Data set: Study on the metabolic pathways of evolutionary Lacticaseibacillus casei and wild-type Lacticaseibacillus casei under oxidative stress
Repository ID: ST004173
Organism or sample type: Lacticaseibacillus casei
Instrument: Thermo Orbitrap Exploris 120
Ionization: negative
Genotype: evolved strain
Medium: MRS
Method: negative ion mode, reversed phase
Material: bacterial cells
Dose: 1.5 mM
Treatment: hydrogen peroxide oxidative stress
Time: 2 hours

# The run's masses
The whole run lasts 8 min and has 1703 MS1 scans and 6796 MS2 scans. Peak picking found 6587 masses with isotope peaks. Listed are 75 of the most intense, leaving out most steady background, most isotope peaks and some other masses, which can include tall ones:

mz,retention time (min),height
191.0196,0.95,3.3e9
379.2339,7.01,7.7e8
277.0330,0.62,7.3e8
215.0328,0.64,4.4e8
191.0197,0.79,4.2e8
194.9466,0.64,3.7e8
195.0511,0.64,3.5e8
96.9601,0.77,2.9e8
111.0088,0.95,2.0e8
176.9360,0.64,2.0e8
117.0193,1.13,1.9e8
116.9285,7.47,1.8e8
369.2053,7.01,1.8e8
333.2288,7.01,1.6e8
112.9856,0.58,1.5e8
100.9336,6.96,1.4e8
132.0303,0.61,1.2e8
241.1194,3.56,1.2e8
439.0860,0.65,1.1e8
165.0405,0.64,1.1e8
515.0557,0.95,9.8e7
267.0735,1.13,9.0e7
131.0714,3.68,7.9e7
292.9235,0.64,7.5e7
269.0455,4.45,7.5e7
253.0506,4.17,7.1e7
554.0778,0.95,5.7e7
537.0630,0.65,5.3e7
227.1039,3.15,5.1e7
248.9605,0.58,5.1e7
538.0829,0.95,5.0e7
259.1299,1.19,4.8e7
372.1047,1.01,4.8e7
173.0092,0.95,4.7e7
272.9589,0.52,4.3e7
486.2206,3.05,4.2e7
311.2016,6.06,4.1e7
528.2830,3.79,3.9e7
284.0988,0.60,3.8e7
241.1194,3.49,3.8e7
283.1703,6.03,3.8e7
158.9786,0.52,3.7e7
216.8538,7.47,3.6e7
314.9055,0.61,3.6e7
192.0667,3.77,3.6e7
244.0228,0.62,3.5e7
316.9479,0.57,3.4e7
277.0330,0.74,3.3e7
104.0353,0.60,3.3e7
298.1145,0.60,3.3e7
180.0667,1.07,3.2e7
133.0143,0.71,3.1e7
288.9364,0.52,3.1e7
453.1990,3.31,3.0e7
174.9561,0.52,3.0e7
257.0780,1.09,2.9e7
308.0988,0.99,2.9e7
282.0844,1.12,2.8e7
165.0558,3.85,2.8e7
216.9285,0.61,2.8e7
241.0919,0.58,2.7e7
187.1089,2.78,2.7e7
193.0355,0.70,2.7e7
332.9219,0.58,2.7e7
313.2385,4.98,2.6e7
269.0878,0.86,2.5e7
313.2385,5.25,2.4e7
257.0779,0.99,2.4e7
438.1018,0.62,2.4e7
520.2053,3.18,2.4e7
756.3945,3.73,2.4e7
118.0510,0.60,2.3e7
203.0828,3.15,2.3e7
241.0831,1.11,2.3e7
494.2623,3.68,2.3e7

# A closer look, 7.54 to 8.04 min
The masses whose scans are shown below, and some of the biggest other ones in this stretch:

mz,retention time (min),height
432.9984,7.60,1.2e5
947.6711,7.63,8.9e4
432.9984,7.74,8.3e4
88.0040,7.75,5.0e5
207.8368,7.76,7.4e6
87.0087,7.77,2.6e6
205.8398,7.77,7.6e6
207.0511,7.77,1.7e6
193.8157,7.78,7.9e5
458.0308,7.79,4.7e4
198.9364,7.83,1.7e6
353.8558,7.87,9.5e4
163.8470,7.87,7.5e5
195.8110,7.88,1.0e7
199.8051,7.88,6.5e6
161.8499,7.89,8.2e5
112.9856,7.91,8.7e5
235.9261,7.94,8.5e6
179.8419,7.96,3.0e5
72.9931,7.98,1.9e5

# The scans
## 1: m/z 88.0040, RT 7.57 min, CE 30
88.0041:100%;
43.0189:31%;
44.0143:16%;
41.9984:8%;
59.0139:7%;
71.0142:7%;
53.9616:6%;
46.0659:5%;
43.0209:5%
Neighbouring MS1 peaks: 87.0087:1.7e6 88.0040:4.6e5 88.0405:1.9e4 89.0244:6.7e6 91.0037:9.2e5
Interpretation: Ion formula C2H2NO3-; adduct and structure open.

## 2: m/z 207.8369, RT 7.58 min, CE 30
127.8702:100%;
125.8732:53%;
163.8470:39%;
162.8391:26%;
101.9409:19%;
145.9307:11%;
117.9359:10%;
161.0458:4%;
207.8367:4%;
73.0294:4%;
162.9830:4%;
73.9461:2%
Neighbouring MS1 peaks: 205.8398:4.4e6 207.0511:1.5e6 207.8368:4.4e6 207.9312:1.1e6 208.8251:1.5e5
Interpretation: Likely inorganic or metal-containing ion. (p = 0.80)

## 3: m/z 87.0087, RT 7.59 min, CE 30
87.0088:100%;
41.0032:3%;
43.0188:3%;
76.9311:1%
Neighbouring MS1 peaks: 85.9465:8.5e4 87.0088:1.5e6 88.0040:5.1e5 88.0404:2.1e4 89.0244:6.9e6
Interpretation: Ion formula C3H3O3-; adduct and structure open. (p = 0.98).
Fragment ions:
  41.0032: C2HO- (loss of CH2O2)
  43.0188: C2H3O- (loss of CO2)
  87.0088: C3H3O3- precursor

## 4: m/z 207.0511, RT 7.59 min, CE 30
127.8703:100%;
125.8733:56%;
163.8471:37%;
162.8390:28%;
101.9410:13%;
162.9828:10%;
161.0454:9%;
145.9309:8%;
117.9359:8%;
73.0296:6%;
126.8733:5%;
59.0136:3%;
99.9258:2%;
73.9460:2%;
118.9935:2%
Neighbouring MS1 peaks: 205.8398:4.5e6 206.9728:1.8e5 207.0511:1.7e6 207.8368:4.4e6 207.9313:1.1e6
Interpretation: Ion formula C7H11O7-; adduct and structure open. Some main peaks are unassigned, so the spectrum may be mixed. The spectrum may be mixed.

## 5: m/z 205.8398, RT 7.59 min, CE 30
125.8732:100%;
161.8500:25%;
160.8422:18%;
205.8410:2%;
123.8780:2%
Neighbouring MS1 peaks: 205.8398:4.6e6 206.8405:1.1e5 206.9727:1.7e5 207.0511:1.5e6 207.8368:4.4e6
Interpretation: Likely inorganic or metal-containing ion. (p = 0.80)

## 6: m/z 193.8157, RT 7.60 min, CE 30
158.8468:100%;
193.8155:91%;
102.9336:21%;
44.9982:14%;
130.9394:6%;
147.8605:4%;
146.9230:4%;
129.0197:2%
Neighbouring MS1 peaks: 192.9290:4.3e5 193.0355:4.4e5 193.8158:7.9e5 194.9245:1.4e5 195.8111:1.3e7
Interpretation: Likely inorganic or metal-containing ion. (p = 0.80)

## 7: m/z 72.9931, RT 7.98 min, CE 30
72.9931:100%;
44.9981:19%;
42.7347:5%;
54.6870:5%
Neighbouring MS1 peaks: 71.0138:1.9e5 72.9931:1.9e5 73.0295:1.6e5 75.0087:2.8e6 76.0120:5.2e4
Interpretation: Ion formula C2HO3-; adduct and structure open. Another ion of the same compound would help confirm this. (p = 0.94).
Fragment ions:
  44.9981: CHO2- (loss of CO)
  72.9931: C2HO3- precursor

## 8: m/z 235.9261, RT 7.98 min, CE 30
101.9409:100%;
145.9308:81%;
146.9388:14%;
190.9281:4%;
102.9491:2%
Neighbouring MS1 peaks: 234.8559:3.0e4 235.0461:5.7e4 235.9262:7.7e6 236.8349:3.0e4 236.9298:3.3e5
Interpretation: Likely inorganic or metal-containing ion. (p = 0.80)

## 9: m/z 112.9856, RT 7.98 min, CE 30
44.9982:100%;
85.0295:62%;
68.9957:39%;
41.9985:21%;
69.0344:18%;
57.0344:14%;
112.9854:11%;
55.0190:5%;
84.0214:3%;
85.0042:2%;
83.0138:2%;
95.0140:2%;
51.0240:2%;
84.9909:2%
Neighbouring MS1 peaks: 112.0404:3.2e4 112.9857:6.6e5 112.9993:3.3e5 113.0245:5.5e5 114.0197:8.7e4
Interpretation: Ion formula C2F3O2-; adduct and structure open. Some main peaks are unassigned, so the spectrum may be mixed. The spectrum may be mixed.

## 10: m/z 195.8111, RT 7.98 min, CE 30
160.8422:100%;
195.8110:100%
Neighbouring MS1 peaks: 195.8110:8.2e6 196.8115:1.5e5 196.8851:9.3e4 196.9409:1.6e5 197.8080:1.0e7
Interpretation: Likely inorganic or metal-containing ion. (p = 0.80)

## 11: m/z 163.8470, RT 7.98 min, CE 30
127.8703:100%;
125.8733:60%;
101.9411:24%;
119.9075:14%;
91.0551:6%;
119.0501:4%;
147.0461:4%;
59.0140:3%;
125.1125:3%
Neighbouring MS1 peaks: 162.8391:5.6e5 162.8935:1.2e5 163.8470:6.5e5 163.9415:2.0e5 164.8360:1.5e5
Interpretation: Likely inorganic or metal-containing ion. (p = 0.80)

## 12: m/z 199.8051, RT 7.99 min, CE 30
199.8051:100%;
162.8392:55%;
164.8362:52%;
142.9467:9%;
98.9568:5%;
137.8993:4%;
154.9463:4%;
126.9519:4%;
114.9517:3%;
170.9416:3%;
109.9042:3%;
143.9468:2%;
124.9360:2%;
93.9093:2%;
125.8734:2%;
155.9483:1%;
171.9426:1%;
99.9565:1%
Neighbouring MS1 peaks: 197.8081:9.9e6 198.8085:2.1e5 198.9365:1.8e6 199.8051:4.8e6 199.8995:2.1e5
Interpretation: Likely inorganic or metal-containing ion. (p = 0.80)

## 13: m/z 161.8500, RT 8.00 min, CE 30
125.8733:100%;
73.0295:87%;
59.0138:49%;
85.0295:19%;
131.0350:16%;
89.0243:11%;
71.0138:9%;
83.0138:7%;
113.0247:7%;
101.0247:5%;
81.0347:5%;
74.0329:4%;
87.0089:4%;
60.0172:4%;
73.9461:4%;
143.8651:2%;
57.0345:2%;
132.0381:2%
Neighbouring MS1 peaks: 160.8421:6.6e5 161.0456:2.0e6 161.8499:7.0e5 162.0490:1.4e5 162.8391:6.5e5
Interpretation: Mass differences fit HCl to 125.8733.

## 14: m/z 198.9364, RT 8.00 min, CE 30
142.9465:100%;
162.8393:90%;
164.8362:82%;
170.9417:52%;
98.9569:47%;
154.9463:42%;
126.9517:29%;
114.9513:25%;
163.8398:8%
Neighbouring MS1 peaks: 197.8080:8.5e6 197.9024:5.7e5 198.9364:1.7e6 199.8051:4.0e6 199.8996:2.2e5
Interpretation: Likely inorganic or metal-containing ion. (p = 0.80)

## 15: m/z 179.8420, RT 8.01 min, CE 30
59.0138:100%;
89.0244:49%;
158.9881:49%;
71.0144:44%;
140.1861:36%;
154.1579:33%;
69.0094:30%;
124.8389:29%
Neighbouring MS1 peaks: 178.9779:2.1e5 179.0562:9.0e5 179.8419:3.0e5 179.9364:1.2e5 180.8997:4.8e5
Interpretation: Likely inorganic or metal-containing ion. A better scan would help confirm this. (p = 0.78) The spectrum may be mixed.

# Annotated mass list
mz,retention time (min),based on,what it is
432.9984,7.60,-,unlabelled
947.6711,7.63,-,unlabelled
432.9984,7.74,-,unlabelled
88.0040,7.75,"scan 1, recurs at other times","probably C2H2NO3- (perhaps background, or a peak's tail)"
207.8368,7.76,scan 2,probably an inorganic or metal-containing ion
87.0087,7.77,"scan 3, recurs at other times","C3H3O3- (perhaps background, or a peak's tail)"
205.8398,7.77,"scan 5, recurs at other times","probably an inorganic or metal-containing ion (perhaps background, or a peak's tail)"
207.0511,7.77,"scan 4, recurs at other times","probably C7H11O7- (the spectrum may be mixed) (perhaps background, or a peak's tail)"
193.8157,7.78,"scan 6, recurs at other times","probably an inorganic or metal-containing ion (perhaps background, or a peak's tail)"
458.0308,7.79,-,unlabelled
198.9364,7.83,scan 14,probably an inorganic or metal-containing ion
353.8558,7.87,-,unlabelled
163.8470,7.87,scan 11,probably an inorganic or metal-containing ion
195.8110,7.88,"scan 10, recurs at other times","probably an inorganic or metal-containing ion (perhaps background, or a peak's tail)"
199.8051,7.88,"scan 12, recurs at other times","probably an inorganic or metal-containing ion (perhaps background, or a peak's tail)"
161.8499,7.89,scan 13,unlabelled
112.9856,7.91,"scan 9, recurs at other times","probably C2F3O2- (the spectrum may be mixed) (perhaps background, or a peak's tail)"
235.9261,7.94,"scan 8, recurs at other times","probably an inorganic or metal-containing ion (perhaps background, or a peak's tail)"
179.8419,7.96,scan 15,probably an inorganic or metal-containing ion
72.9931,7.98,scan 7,probably C2HO3-